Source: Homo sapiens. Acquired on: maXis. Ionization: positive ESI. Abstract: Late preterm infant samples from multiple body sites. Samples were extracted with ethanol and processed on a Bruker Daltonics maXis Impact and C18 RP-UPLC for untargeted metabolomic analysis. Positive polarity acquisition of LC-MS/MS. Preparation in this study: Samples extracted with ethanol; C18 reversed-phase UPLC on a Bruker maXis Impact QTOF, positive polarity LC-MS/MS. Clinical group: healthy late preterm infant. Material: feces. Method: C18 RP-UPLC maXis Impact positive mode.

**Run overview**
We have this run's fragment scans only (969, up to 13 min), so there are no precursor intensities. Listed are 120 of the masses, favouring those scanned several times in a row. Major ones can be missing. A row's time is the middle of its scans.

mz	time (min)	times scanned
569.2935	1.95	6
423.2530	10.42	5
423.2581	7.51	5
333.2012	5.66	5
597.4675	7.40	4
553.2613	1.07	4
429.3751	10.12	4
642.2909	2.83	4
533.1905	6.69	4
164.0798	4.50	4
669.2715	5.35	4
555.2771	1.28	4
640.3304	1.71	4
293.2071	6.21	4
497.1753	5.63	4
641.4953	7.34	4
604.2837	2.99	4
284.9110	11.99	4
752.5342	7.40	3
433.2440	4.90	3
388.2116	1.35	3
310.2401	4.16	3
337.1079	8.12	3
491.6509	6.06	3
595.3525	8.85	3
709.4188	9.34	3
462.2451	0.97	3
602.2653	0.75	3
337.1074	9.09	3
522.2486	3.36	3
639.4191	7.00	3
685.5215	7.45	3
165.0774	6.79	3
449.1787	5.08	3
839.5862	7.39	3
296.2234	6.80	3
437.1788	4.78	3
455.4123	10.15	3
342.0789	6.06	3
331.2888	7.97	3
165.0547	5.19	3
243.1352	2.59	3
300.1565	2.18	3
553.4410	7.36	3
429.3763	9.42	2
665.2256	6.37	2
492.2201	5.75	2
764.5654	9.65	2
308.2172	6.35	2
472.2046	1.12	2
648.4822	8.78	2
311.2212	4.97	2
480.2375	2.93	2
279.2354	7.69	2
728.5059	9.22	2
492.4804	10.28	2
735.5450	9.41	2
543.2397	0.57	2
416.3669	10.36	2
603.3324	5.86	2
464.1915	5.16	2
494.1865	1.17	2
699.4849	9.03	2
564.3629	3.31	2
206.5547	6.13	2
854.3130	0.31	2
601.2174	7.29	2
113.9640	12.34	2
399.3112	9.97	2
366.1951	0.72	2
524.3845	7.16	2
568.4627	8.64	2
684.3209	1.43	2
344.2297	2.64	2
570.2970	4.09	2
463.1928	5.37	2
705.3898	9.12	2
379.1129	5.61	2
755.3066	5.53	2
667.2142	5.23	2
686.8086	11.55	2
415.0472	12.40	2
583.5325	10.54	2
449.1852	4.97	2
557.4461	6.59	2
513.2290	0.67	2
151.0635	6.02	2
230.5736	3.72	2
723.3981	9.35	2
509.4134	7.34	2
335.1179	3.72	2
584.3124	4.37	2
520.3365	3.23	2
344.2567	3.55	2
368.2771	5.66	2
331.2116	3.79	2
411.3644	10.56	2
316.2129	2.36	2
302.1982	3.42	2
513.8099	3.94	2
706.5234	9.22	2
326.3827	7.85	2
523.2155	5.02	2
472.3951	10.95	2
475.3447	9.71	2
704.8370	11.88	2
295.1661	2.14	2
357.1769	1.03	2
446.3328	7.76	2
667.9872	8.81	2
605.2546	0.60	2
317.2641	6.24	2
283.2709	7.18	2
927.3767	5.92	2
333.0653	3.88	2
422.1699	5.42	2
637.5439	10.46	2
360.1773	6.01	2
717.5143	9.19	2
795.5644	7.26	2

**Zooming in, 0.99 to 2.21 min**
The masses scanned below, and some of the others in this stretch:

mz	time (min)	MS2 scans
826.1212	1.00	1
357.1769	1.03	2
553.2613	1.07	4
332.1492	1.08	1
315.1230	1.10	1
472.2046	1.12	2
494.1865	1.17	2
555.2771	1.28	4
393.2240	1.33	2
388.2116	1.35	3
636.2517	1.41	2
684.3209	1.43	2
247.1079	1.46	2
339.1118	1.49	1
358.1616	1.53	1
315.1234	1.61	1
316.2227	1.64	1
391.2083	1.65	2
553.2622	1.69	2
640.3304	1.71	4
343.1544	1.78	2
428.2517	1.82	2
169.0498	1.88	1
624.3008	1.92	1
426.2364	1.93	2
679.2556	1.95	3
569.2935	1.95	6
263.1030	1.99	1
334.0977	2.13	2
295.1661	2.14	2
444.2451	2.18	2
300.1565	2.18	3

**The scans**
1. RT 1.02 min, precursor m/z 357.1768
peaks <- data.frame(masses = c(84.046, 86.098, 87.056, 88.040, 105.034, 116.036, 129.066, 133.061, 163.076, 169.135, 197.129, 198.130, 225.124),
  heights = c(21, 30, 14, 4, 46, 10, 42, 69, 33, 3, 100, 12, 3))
Likely formula C15H24N4O6 ([M+H]+, ion C15H25N4O6+). (p = 0.99).
Annotated peaks:
  m/z 84.046 C4H6NO+
  m/z 86.098 C5H12N+
  m/z 87.056 C3H7N2O+
  m/z 88.040 C3H6NO2+
  m/z 105.034 C7H5O+
  m/z 116.036 C4H6NO3+
  m/z 129.066 C5H9N2O2+
  m/z 133.061 C4H9N2O3+
  m/z 163.076 C10H11O2+
  m/z 197.129 C10H17N2O2+
Ranked candidates for C15H24N4O6 [M+H]+:
  16% CCC(C)C(NC(=O)C1CCC(=O)N1)C(=O)NC(CC(N)=O)C(=O)O (in silico)
  4% CC(C)CC(NC(=O)C1CCC(=O)N1)C(=O)NC(CC(N)=O)C(=O)O (in silico)
  80% something else

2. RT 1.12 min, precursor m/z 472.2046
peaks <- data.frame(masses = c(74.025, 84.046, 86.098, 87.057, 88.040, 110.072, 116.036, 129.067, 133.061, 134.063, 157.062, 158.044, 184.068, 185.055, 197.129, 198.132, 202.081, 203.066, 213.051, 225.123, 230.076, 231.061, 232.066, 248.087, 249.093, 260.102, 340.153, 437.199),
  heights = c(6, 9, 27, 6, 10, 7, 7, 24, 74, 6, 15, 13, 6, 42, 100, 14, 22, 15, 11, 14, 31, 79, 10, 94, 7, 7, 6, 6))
Likely formula C19H29N5O9 ([M+H]+, ion C19H30N5O9+). (p = 0.95).
Annotated peaks:
  m/z 74.025 C2H4NO2+
  m/z 84.046 C4H6NO+
  m/z 86.098 C5H12N+
  m/z 87.057 C3H7N2O+
  m/z 88.040 C3H6NO2+
  m/z 110.072 C5H8N3+
  m/z 116.036 C4H6NO3+
  m/z 129.067 C5H9N2O2+
  m/z 133.061 C4H9N2O3+
  m/z 157.062 C6H9N2O3+
  m/z 197.129 C10H17N2O2+
  m/z 340.153 C15H22N3O6+

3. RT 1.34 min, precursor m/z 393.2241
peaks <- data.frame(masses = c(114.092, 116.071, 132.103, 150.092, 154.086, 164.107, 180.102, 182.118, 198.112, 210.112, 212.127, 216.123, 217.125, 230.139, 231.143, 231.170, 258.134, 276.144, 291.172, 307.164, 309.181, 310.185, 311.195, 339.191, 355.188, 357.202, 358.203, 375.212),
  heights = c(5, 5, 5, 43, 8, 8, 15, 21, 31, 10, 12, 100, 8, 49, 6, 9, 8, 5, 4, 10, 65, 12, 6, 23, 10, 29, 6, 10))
Likely formula C17H32N2O8 ([M+H]+, ion C17H33N2O8+). (p = 0.98). Likely class: Carboxylic acids and derivatives.
Annotated peaks:
  m/z 114.092 C6H12NO+
  m/z 116.071 C5H10NO2+
  m/z 132.103 C6H14NO2+
  m/z 150.092 C9H12NO+
  m/z 154.086 C8H12NO2+
  m/z 164.107 C10H14NO+
  m/z 180.102 C10H14NO2+
  m/z 182.118 C10H16NO2+
  m/z 198.112 C10H16NO3+
  m/z 216.123 C10H18NO4+
  m/z 230.139 C11H20NO4+
  m/z 231.170 C11H23N2O3+
  m/z 258.134 C12H20NO5+
  m/z 276.144 C12H22NO6+
  m/z 291.172 C16H23N2O3+
  m/z 309.181 C16H25N2O4+
  m/z 357.202 C17H29N2O6+ (loss of 2 H2O)
  m/z 375.212 C17H31N2O7+ (loss of H2O)

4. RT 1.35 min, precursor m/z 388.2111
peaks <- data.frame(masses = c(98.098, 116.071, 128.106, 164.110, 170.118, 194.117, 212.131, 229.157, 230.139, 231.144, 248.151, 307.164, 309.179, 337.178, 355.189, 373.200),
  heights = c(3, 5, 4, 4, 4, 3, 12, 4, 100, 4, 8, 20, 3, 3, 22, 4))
Small ions: 116.071 C5H10NO2+. Ranked ion formulas (unconfirmed): C17H30N3O7+ 0.10. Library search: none.

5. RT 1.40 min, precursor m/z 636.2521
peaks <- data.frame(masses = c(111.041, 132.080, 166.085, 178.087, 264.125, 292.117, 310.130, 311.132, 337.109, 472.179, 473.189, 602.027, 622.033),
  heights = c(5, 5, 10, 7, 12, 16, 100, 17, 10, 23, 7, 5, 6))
Likely formula C27H41NO16 ([M+H]+, ion C27H42NO16+). (p = 0.96).
Annotated peaks:
  m/z 132.080 C9H10N+
  m/z 178.087 C10H12NO2+
  m/z 264.125 C14H18NO4+
  m/z 310.130 C15H20NO6+
  m/z 337.109 C20H17O5+
  m/z 473.189 C18H33O14+

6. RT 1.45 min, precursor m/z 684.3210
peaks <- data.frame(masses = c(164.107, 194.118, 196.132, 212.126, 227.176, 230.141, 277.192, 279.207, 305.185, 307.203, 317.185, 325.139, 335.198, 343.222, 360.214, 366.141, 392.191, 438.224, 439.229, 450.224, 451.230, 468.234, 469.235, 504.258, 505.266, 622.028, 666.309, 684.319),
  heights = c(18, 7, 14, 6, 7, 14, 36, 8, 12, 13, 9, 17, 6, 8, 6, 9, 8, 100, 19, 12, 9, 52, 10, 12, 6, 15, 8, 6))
Losses from the precursor: C6H12O6 to 504.258. Ranked ion formulas (unconfirmed): C28H50N3O16+ 0.15. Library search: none.

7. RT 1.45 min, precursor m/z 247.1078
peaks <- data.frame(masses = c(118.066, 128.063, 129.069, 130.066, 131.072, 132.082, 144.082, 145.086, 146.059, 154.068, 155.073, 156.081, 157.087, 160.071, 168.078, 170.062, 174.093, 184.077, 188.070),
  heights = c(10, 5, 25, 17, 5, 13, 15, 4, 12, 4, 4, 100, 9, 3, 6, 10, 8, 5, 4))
Likely formula C13H14N2O3 ([M+H]+, ion C13H15N2O3+). (p = 0.99).
Annotated peaks:
  m/z 118.066 C8H8N+
  m/z 130.066 C9H8N+
  m/z 132.082 C9H10N+
  m/z 144.082 C10H10N+
  m/z 154.068 C11H8N+ (loss of C2H7NO3)
  m/z 156.081 C11H10N+ (loss of C2H5NO3)
  m/z 170.062 C11H8NO+ (loss of C2H7NO2)
  m/z 174.093 C11H12NO+ (loss of C2H3NO2)
  m/z 184.077 C12H10NO+ (loss of CH5NO2)
Ranked candidates for C13H14N2O3 [M+H]+:
  38% O=C(O)C1Cc2c([nH]c3ccccc23)C(CO)N1
  4% 3-(2-acetyl-1H-indol-3-yl)-2-aminopropanoic acid, CC(=O)c1[nH]c2ccccc2c1CC(N)C(=O)O
  3% 3-(3-acetylindol-3-yl)-2-aminopropanoic acid, CC(=O)C1(CC(N)C(=O)O)C=Nc2ccccc21
  55% something else

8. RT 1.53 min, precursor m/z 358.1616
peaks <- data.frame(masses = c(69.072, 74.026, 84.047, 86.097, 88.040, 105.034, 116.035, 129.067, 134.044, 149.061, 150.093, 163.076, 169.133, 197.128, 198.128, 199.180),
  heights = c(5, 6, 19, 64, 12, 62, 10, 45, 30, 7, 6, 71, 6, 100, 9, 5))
Likely formula C15H23N3O7 ([M+H]+, ion C15H24N3O7+). (p = 0.85).
Annotated peaks:
  m/z 69.072 C5H9+
  m/z 84.047 C4H6NO+
  m/z 86.097 C5H12N+
  m/z 88.040 C3H6NO2+
  m/z 105.034 C7H5O+
  m/z 116.035 C4H6NO3+
  m/z 129.067 C5H9N2O2+
  m/z 134.044 C4H8NO4+
  m/z 149.061 C9H9O2+
  m/z 150.093 C9H12NO+
  m/z 163.076 C10H11O2+
  m/z 197.128 C10H17N2O2+
  m/z 198.128 C14H16N+

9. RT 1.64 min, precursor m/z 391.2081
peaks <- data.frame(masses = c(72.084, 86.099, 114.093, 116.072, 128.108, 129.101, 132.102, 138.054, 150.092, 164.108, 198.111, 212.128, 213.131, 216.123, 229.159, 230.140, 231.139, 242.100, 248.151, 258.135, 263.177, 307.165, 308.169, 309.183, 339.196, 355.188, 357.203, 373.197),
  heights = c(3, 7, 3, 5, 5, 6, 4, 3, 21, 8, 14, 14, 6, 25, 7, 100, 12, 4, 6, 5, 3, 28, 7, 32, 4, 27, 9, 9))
Likely formula C17H30N2O8 ([M+H]+, ion C17H31N2O8+). (p = 0.96).
Annotated peaks:
  m/z 116.072 C5H10NO2+
  m/z 128.108 C7H14NO+
  m/z 150.092 C9H12NO+
  m/z 164.108 C10H14NO+
  m/z 216.123 C10H18NO4+
  m/z 229.159 C16H21O+
  m/z 230.140 C11H20NO4+
  m/z 231.139 C15H19O2+
  m/z 248.151 C11H22NO5+
  m/z 258.135 C12H20NO5+
  m/z 309.183 C16H25N2O4+
  m/z 355.188 C17H27N2O6+ (loss of 2 H2O)
  m/z 373.197 C17H29N2O7+ (loss of H2O)
Ranked candidates for C17H30N2O8 [M+H]+:
  12% CC(C)CC(NCC(=O)C(O)C(O)C(O)CO)C(=O)N1CCCC1C(=O)O (in silico)
  4% CCC(C)C(NCC(=O)C(O)C(O)C(O)CO)C(=O)N1CCCC1C(=O)O (in silico)
  84% something else

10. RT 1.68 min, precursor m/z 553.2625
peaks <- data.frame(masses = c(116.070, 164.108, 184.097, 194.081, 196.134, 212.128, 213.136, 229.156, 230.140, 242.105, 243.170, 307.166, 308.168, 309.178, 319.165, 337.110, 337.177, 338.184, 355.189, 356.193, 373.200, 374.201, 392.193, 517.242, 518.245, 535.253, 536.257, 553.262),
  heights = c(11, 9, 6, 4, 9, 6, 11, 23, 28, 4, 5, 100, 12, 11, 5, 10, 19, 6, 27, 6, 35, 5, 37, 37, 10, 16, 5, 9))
Best ion formula, uncertain: C23H41N2O13+. (p = 0.52).
Annotated peaks:
  m/z 116.070 C5H10NO2+
  m/z 164.108 C10H14NO+
  m/z 184.097 C9H14NO3+
  m/z 196.134 C11H18NO2+
  m/z 212.128 C11H18NO3+
  m/z 229.156 C11H21N2O3+
  m/z 230.140 C11H20NO4+
  m/z 242.105 C11H16NO5+
  m/z 337.110 C8H21N2O12+
  m/z 338.184 C14H28NO8+
  m/z 355.189 C17H27N2O6+
  m/z 373.200 C17H29N2O7+
  m/z 392.193 C17H30NO9+
  m/z 517.242 C23H37N2O11+ (loss of 2 H2O)
  m/z 535.253 C23H39N2O12+ (loss of H2O)
  m/z 553.262 C23H41N2O13+ precursor

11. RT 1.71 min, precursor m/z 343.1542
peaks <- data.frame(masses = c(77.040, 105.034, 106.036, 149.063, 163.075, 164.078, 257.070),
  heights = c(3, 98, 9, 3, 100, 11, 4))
[M+H]+ of C20H22O5; best candidate, uncertain: Di(propylene glycol) dibenzoate, CC(COCC(C)OC(=O)c1ccccc1)OC(=O)c1ccccc1. (p = 0.61).
Annotated peaks:
  m/z 105.034 C7H5O+
  m/z 163.075 C10H11O2+
Ranked candidates for C20H22O5 [M+H]+:
  61% Di(propylene glycol) dibenzoate, CC(COCC(C)OC(=O)c1ccccc1)OC(=O)c1ccccc1
  11% 2-(2-benzoyloxypropoxy)propyl benzoate, CC(COC(=O)c1ccccc1)OCC(C)OC(=O)c1ccccc1
  10% 3-(3-benzoyloxypropoxy)propyl benzoate, O=C(OCCCOCCCOC(=O)c1ccccc1)c1ccccc1
  9% 2-(1-benzoyloxypropan-2-yloxy)propyl benzoate, CC(COC(=O)c1ccccc1)OC(C)COC(=O)c1ccccc1
  9% something else

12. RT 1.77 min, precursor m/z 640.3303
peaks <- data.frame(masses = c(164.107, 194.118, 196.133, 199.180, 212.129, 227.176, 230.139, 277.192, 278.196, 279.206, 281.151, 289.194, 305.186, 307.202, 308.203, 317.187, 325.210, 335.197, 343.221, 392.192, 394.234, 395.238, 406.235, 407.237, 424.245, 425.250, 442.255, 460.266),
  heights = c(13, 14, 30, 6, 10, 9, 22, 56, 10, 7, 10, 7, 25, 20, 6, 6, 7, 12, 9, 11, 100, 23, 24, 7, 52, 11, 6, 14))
Losses from the precursor: C6H12O6 to 460.266. Ranked ion formulas (unconfirmed): C32H51NO10P+ 0.54. If right, neutral C32H50NO10P, [M+H]+. Under C32H51NO10P+: assigned product ions: 424.245 C19H39NO7P+, 406.235 C19H37NO6P+, 394.234 C18H37NO6P+, 289.194 C15H30O3P+, 281.151 C12H26O5P+, 230.139 C11H20NO4+, 212.129 C11H18NO3+, 196.133 C11H18NO2+, 194.118 C11H16NO2+, 164.107 C10H14NO+. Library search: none.

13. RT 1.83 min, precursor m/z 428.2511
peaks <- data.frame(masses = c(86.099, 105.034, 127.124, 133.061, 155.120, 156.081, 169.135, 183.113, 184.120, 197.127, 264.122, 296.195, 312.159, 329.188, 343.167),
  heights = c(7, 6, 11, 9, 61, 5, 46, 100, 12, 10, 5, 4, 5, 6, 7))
Likely formula C19H33N5O6 ([M+H]+, ion C19H34N5O6+). (p = 0.89).
Annotated peaks:
  m/z 105.034 C7H5O+
  m/z 127.124 C7H15N2+
  m/z 133.061 C4H9N2O3+
  m/z 155.120 C8H15N2O+
  m/z 156.081 C11H10N+
  m/z 169.135 C9H17N2O+
  m/z 184.120 C7H14N5O+
  m/z 197.127 C5H17N4O4+
  m/z 264.122 C9H18N3O6+
  m/z 296.195 C10H26N5O5+
  m/z 312.159 C14H22N3O5+

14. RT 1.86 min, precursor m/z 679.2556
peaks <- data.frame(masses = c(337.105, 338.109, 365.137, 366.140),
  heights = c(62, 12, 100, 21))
Ranked ion formulas (unconfirmed): C40H39O10+ 0.12. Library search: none.

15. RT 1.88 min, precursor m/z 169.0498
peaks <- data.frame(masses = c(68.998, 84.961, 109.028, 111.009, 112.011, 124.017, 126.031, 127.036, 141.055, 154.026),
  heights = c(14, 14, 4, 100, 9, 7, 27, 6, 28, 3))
[M+H]+ of C8H8O4; best candidate, uncertain: 2,6-Dimethoxyquinone, COC1=CC(=O)C=C(OC)C1=O. (p = 0.60).
Annotated peaks:
  m/z 68.998 C3HO2+
  m/z 111.009 C5H3O3+ (loss of C3H6O)
  m/z 141.055 C7H9O3+ (loss of CO)
Ranked candidates for C8H8O4 [M+H]+:
  60% 2,6-Dimethoxyquinone, COC1=CC(=O)C=C(OC)C1=O
  14% 2,5-Dimethoxy-1,4-benzoquinone, COC1=CC(=O)C(OC)=CC1=O
  5% 4,5-dimethoxycyclohexa-3,5-diene-1,2-dione, COC1=CC(=O)C(=O)C=C1OC
  4% 3,5-dimethoxycyclohexa-3,5-diene-1,2-dione, COC1=CC(=O)C(=O)C(OC)=C1
  17% something else

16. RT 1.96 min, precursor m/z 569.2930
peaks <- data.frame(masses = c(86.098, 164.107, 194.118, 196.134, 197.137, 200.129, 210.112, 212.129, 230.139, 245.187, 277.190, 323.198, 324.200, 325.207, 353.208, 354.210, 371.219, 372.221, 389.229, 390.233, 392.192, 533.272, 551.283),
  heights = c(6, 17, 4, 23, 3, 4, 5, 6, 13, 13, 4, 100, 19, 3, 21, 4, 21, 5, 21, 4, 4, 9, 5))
Losses from the precursor: C6H12O6 to 389.229, C12H20O10 to 245.187. Small ions: 86.098 C5H12N+. Ranked ion formulas (unconfirmed): C28H45N2O8S+ 0.09. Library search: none.

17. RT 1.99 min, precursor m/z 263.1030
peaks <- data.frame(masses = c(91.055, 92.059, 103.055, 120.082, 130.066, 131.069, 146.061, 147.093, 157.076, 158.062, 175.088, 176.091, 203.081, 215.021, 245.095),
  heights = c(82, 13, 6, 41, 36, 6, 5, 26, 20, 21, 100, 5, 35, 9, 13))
[M+H]+ of C13H14N2O4; probably O=C(O)CC1NC(=O)C(Cc2ccccc2)NC1=O or a near isomer. (p = 0.71). Likely class: Carboxylic acids and derivatives.
Annotated peaks:
  m/z 91.055 C7H7+
  m/z 103.055 C8H7+
  m/z 120.082 C8H10N+
  m/z 130.066 C9H8N+
  m/z 146.061 C9H8NO+
  m/z 147.093 C9H11N2+
  m/z 157.076 C10H9N2+
  m/z 158.062 C10H8NO+
  m/z 175.088 C10H11N2O+ (loss of C3H4O3)
  m/z 245.095 C13H13N2O3+ (loss of H2O)

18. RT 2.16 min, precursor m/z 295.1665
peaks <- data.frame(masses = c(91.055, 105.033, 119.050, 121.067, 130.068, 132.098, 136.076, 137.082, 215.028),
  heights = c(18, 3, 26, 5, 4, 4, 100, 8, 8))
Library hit: H-Tyr-Leu-OH; C15H22N2O4; [M+H]+; O=C(O)C(CC(C)C)NC(=O)C(N)Cc1ccc(O)cc1. The spectrum does not separate it from H-Tyr-Ile-OH (CCC(C)C(NC(=O)C(N)Cc1ccc(O)cc1)C(=O)O).
Annotated peaks:
  m/z 91.055 C7H7+
  m/z 119.050 C8H7O+
  m/z 136.076 C8H10NO+

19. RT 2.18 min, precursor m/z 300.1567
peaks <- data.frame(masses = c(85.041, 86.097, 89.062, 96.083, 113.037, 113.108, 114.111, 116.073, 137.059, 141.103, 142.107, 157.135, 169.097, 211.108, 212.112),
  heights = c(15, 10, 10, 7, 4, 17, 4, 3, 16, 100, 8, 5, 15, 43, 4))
Likely formula C13H21N3O5 ([M+H]+, ion C13H22N3O5+). (p = 0.71).
Annotated peaks:
  m/z 85.041 C3H5N2O+
  m/z 86.097 C5H12N+
  m/z 89.062 C4H9O2+
  m/z 113.108 C6H13N2+
  m/z 141.103 C7H13N2O+
  m/z 157.135 C8H17N2O+
  m/z 169.097 C8H13N2O2+
  m/z 211.108 C10H15N2O3+ (loss of C3H7NO2)

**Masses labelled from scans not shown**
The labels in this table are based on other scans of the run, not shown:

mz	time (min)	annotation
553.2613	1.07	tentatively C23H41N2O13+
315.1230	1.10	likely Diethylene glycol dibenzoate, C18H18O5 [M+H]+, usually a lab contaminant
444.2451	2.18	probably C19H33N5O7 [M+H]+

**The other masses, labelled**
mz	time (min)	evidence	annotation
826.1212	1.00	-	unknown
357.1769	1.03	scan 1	probably C15H24N4O6 [M+H]+
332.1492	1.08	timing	probably [M+NH4]+ of the molecule that gives 315.1230 (likely Diethylene glycol dibenzoate), usually a lab contaminant
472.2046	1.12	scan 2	probably C19H29N5O9 [M+H]+
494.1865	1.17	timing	probably [M+Na]+ of the molecule that gives 472.2046 (C19H29N5O9)
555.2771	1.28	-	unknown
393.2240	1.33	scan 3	probably C17H32N2O8 [M+H]+
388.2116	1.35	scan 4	unknown
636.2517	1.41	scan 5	probably C27H41NO16 [M+H]+
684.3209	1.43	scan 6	unknown
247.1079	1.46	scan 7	probably C13H14N2O3 [M+H]+
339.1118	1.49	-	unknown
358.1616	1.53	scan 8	probably C15H23N3O7 [M+H]+
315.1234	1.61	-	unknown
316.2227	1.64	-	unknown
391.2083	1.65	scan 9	probably C17H30N2O8 [M+H]+
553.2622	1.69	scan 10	tentatively C23H41N2O13+
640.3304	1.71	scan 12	unknown
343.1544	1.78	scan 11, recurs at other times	tentatively Di(propylene glycol) dibenzoate, C20H22O5 [M+H]+, usually a lab contaminant (perhaps background, or a peak's tail)
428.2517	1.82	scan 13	probably C19H33N5O6 [M+H]+
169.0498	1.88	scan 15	tentatively 2,6-Dimethoxyquinone, C8H8O4 [M+H]+
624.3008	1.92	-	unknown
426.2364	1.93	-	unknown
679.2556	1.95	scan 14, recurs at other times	unknown (perhaps background, or a peak's tail)
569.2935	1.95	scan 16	unknown
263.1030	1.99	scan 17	likely O=C(O)CC1NC(=O)C(Cc2ccccc2)NC1=O or an isomer, C13H14N2O4 [M+H]+
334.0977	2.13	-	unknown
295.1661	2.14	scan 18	putatively H-Tyr-Leu-OH or an isomer, C15H22N2O4 [M+H]+
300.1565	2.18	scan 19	probably C13H21N3O5 [M+H]+

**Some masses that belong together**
- At 1.10 min, 2 masses probably come from one molecule, likely Diethylene glycol dibenzoate (C18H18O5), usually a lab contaminant: 315.1230 [M+H]+ and 332.1492 [M+NH4]+.
- At 1.12 min, 2 masses probably come from one molecule, C19H29N5O9: 472.2046 [M+H]+ and 494.1865 [M+Na]+.